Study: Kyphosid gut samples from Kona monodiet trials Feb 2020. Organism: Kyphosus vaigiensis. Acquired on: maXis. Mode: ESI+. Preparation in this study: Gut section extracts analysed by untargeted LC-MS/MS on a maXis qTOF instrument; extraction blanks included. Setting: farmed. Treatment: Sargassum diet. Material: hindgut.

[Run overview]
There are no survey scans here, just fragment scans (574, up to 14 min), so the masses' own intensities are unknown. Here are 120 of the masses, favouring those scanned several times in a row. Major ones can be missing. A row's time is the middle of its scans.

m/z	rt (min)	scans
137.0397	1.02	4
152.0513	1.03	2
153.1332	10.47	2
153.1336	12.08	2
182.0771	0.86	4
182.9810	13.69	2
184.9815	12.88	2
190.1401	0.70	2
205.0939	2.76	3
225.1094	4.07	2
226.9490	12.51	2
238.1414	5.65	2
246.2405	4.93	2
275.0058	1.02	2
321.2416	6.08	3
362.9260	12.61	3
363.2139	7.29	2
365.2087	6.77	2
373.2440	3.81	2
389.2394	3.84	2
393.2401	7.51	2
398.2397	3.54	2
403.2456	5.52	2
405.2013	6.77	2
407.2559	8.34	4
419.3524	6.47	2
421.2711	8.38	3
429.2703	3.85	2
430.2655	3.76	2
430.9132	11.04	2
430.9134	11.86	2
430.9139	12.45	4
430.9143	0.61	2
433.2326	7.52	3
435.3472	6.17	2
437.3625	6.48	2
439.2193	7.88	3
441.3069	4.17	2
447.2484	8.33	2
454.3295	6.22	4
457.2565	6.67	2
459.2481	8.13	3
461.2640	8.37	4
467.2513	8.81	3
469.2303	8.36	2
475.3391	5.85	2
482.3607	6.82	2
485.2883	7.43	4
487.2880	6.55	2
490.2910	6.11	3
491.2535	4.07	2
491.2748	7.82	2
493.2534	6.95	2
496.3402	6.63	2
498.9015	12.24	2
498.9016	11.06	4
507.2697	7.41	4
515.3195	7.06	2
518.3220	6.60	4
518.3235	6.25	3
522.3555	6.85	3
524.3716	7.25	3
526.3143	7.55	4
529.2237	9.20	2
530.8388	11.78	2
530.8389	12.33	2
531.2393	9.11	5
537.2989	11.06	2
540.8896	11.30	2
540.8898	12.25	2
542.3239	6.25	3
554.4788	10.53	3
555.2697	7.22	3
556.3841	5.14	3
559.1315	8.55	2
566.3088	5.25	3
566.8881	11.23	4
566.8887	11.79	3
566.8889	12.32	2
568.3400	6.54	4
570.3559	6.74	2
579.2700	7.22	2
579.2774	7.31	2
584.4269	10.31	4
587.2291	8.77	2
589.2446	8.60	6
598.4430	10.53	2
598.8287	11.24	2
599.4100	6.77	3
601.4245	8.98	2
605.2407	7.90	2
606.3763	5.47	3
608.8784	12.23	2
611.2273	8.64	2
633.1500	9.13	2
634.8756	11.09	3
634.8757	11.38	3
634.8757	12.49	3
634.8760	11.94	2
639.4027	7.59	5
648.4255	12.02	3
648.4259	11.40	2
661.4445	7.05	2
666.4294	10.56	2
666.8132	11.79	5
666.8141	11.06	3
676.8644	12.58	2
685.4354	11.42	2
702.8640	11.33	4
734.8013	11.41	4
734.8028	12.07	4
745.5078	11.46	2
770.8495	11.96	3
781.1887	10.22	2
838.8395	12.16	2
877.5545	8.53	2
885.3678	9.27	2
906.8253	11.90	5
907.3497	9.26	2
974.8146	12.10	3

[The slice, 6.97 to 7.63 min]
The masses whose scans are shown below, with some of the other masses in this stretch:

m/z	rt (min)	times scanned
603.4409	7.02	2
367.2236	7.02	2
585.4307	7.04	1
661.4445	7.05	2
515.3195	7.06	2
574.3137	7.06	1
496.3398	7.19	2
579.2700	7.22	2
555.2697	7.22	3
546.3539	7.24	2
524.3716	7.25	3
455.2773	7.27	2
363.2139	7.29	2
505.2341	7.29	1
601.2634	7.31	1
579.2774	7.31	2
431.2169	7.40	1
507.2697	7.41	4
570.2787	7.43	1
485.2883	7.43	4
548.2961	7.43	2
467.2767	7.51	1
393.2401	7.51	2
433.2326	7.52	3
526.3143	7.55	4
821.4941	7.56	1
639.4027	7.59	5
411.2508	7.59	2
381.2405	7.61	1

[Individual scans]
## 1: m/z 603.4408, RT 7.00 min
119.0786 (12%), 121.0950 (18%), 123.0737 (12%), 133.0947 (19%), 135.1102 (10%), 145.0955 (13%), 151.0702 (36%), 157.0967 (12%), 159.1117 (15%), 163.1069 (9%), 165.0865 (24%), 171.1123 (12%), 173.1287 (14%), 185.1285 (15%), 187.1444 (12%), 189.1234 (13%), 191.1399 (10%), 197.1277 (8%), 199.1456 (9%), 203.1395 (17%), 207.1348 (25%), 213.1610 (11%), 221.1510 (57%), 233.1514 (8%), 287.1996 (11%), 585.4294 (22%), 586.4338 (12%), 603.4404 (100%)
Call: Best ion formula, uncertain: C40H59O4+. Another ion of the same compound would help confirm this. Some main peaks are unassigned, so the spectrum may be mixed.

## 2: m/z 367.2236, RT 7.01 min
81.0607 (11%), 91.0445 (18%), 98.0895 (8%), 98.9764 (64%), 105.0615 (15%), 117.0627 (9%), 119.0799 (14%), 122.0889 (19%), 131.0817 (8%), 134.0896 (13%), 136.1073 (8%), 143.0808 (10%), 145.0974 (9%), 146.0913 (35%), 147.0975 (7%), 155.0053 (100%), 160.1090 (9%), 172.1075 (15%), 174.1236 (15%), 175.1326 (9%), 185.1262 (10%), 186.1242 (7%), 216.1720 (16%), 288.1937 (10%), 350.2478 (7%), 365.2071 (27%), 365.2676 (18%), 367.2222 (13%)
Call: Best ion formula, uncertain: C22H32NaO3+. A better scan would help confirm this. Some main peaks are unassigned, so the spectrum may be mixed.

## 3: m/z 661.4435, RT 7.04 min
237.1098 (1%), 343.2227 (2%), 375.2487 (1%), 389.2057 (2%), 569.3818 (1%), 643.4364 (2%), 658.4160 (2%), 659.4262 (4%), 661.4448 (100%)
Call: Best ion formula, uncertain: C40H62NaO6+. A better scan would help confirm this.

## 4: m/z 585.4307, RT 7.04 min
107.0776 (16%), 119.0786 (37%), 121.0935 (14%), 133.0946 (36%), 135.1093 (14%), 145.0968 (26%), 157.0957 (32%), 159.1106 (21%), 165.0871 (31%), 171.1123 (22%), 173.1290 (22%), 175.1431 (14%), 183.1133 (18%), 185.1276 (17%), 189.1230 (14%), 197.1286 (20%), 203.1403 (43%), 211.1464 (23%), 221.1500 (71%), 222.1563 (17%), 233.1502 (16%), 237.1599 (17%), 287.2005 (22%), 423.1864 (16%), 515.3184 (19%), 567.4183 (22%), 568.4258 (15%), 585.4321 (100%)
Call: C40H57O3+; most likely C40H56O3 as [M+H]+. No structure assigned. Some main peaks are unassigned, so the spectrum may be mixed.

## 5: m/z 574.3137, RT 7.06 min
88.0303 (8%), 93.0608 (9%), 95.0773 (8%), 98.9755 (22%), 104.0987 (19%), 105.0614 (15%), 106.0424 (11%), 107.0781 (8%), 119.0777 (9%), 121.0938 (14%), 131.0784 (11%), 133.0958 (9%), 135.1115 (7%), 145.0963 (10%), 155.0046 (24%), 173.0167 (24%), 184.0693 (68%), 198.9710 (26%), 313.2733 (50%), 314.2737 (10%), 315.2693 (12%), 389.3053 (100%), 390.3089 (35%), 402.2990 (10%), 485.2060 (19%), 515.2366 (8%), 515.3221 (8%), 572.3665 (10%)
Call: Likely the lipid LPS 22:4 (C28H48NO9P, [M+H]+).

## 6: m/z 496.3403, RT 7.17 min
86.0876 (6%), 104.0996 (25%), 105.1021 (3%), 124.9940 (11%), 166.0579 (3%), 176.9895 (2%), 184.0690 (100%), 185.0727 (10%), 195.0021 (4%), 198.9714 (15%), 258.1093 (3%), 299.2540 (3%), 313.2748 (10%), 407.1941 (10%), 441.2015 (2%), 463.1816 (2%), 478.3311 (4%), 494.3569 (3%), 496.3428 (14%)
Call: Composition C24H51NO7P+; not identified further.

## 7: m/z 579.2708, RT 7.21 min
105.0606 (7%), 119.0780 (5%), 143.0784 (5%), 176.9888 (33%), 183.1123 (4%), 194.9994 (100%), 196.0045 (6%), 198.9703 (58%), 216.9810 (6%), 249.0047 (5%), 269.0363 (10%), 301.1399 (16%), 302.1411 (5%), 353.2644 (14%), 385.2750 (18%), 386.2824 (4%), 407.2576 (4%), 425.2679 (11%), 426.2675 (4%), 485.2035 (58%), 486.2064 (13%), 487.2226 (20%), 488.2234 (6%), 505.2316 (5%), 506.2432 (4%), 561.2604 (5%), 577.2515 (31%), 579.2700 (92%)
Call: Tentatively the lipid LPG 22:6 (C28H45O9P, [M+Na]+). A better scan would help confirm this.
Peaks: 353.2644 = C19H38NaO4+ | 385.2750 = C25H37O3+ (loss of C3H8NaO6P) | 505.2316 = C25H39NaO7P+ (loss of C3H6O2) | 561.2604 = C28H43NaO8P+ (loss of H2O) | 579.2700 = C28H45NaO9P+ (precursor)

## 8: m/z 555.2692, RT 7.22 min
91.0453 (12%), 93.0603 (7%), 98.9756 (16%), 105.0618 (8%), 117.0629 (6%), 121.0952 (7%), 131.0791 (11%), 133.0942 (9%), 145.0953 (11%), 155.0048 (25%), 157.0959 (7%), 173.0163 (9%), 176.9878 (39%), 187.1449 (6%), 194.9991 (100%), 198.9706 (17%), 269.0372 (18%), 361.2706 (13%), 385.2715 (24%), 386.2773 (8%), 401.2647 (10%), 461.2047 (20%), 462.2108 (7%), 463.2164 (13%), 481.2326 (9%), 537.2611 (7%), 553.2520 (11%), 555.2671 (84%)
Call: Likely the lipid LPG 20:4 (C26H45O9P, [M+Na]+).
Peaks: 361.2706 = C21H38NaO3+ (loss of C5H7O6P) | 537.2611 = C26H43NaO8P+ (loss of H2O) | 555.2671 = C26H45NaO9P+ (precursor)

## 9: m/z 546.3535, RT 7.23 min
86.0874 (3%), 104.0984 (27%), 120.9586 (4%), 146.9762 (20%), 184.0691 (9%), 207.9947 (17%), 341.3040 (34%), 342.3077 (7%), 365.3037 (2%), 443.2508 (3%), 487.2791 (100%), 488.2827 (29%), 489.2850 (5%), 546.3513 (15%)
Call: Tentatively the lipid LPC 18:0 (C26H54NO7P, [M+Na]+).
Peaks: 341.3040 = C21H41O3+ | 487.2791 = C23H45NaO7P+ (loss of C3H9N) | 546.3513 = C26H54NNaO7P+ (precursor)

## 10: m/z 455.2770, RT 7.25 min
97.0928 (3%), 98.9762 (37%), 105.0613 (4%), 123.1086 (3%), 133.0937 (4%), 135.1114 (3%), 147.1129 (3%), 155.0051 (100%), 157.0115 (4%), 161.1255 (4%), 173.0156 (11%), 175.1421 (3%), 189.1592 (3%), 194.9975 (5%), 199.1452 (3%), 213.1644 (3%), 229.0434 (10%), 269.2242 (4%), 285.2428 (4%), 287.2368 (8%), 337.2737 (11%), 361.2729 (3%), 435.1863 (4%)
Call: C21H44O8P+; most likely C21H43O8P as [M+H]+. No structure assigned. Likely class: Glycerophospholipids. A better scan would help confirm this.
Peaks: 285.2428 = C17H33O3+ (loss of C4H11O5P) | 287.2368 = C20H31O+

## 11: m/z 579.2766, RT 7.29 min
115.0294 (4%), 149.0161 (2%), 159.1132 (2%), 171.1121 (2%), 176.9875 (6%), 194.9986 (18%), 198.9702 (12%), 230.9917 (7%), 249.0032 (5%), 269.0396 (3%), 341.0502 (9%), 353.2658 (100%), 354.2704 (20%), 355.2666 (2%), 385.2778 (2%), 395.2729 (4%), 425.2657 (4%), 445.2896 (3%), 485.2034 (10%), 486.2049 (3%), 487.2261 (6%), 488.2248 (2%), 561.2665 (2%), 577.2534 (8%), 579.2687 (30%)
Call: Likely the lipid SQMG 16:0 (C25H48O11S, [M+Na]+).
Peaks: 341.0502 = C9H18NaO10S+ | 353.2658 = C19H38NaO4+

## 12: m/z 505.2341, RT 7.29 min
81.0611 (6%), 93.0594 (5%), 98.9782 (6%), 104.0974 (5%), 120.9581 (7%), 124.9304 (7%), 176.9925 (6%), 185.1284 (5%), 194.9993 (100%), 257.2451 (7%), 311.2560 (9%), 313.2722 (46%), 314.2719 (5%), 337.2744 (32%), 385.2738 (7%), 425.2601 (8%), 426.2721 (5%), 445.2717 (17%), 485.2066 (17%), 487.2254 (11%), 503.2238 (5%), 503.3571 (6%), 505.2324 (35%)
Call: Tentatively the lipid LPA 22:6 (C25H39O7P, [M+Na]+). A better scan would help confirm this.
Peaks: 176.9925 = C3H7NaO5P+ | 313.2722 = C19H37O3+ (loss of C6H2NaO4P) | 337.2744 = C21H37O3+ (loss of C4H2NaO4P) | 505.2324 = C25H39NaO7P+ (precursor)

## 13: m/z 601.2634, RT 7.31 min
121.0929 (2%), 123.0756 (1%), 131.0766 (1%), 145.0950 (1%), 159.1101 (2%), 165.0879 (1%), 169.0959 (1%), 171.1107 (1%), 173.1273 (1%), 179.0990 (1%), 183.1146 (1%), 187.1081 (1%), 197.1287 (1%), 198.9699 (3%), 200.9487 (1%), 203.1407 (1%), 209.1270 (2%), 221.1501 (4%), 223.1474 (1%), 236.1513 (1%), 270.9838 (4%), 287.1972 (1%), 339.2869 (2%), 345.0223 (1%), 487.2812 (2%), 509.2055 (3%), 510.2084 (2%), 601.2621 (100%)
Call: Best ion formula, uncertain: C30H42NaO11+. A better scan would help confirm this.

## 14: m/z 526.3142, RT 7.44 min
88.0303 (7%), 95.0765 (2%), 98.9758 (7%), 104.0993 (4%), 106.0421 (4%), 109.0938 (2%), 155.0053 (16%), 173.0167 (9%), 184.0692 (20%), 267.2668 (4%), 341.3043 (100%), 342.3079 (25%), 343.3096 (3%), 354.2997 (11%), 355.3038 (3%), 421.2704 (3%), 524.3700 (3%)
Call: Tentatively the lipid LPS 18:0 (C24H48NO9P, [M+H]+).
Peaks: 267.2668 = C18H35O+ | 341.3043 = C21H41O3+ (loss of C3H8NO6P) | 354.2997 = C21H40NO3+ (loss of C3H9O6P)

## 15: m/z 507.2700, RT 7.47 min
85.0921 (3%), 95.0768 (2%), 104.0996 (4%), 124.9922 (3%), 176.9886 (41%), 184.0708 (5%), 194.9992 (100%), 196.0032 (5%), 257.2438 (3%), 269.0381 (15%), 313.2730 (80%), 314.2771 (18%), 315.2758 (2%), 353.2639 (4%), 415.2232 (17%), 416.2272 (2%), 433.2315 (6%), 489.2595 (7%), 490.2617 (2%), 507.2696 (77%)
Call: Composition C22H45NaO9P+; not identified further.

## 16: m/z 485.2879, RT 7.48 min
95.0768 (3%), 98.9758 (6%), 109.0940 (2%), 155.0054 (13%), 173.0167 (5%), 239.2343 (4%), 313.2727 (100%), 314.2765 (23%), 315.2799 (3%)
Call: C22H45O9P, seen as [M+H]+: LPG 16:0. Class: lysophosphatidylglycerol.
Peaks: 313.2727 = C19H37O3+ (loss of C3H9O6P)

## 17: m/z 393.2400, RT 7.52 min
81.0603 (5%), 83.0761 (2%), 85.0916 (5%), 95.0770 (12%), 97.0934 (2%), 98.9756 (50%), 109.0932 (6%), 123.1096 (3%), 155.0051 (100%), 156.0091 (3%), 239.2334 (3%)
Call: Composition C19H38O6P+; not identified further. A better scan would help confirm this.

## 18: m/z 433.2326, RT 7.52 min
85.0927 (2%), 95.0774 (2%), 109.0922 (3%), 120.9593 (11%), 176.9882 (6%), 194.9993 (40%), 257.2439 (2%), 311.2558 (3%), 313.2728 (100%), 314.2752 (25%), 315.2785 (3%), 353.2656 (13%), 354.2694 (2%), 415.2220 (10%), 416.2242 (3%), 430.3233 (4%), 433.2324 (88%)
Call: Composition C19H39NaO7P+; not identified further.

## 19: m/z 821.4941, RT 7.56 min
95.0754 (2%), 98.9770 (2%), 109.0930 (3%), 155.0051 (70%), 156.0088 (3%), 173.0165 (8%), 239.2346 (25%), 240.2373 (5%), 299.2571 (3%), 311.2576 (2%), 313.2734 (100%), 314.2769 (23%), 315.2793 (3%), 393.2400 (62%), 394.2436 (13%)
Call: Best ion formula, uncertain: C38H79O14P2+.
Peaks: 313.2734 = C19H37O3+ | 393.2400 = C19H38O6P+

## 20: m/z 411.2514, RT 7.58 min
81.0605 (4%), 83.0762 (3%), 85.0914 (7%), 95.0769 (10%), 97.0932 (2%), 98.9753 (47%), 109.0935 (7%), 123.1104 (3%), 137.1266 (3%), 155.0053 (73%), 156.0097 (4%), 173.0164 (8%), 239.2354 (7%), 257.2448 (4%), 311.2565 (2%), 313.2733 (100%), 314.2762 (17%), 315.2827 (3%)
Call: Composition C19H40O7P+; not identified further. Another ion of the same compound would help confirm this.

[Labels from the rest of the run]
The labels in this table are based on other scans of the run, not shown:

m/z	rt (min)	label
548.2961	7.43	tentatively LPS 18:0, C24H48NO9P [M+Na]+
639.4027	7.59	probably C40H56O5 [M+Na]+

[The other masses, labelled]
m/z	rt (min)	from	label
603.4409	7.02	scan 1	tentatively C40H59O4+ (the spectrum may be mixed)
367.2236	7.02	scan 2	tentatively C22H32NaO3+ (the spectrum may be mixed)
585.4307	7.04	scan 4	probably C40H56O3 [M+H]+ (the spectrum may be mixed)
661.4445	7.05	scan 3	tentatively C40H62NaO6+
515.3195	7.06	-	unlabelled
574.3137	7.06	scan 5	likely LPS 22:4, C28H48NO9P [M+H]+
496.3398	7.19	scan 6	probably C24H51NO7P+
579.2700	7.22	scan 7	tentatively LPG 22:6, C28H45O9P [M+Na]+
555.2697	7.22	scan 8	likely LPG 20:4, C26H45O9P [M+Na]+
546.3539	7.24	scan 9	tentatively LPC 18:0, C26H54NO7P [M+Na]+
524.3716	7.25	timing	probably [M+H]+ of the molecule that gives 546.3539 (tentatively LPC 18:0)
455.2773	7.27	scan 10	probably C21H43O8P [M+H]+
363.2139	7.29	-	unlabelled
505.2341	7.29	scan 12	tentatively LPA 22:6, C25H39O7P [M+Na]+
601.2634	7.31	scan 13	tentatively C30H42NaO11+
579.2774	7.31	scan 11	likely SQMG 16:0, C25H48O11S [M+Na]+
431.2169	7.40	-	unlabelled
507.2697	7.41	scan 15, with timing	probably [M+Na]+ of the molecule that gives 485.2883 (putatively LPG 16:0)
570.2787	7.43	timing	probably [M+2Na-H]+ of the molecule that gives 548.2961 (tentatively LPS 18:0)
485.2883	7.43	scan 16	putatively LPG 16:0, C22H45O9P [M+H]+
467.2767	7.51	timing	probably [M+H-H2O]+ of the molecule that gives 485.2883 (putatively LPG 16:0)
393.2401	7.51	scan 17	probably C19H38O6P+
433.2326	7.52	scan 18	probably C19H39NaO7P+
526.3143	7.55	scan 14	tentatively LPS 18:0, C24H48NO9P [M+H]+
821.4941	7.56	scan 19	tentatively C38H79O14P2+
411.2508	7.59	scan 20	probably C19H40O7P+
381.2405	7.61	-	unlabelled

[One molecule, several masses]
- At 7.24 min, 2 masses probably come from one molecule, tentatively LPC 18:0 (C26H54NO7P): 546.3539 [M+Na]+ and 524.3716 [M+H]+.
- At 7.43 min, 3 masses probably come from one molecule, putatively LPG 16:0 (C22H45O9P): 485.2883 [M+H]+, 507.2697 [M+Na]+ and 467.2767 [M+H-H2O]+.
- At 7.43 min, 2 masses probably come from one molecule, tentatively LPS 18:0 (C24H48NO9P): 548.2961 [M+Na]+ and 570.2787 [M+2Na-H]+.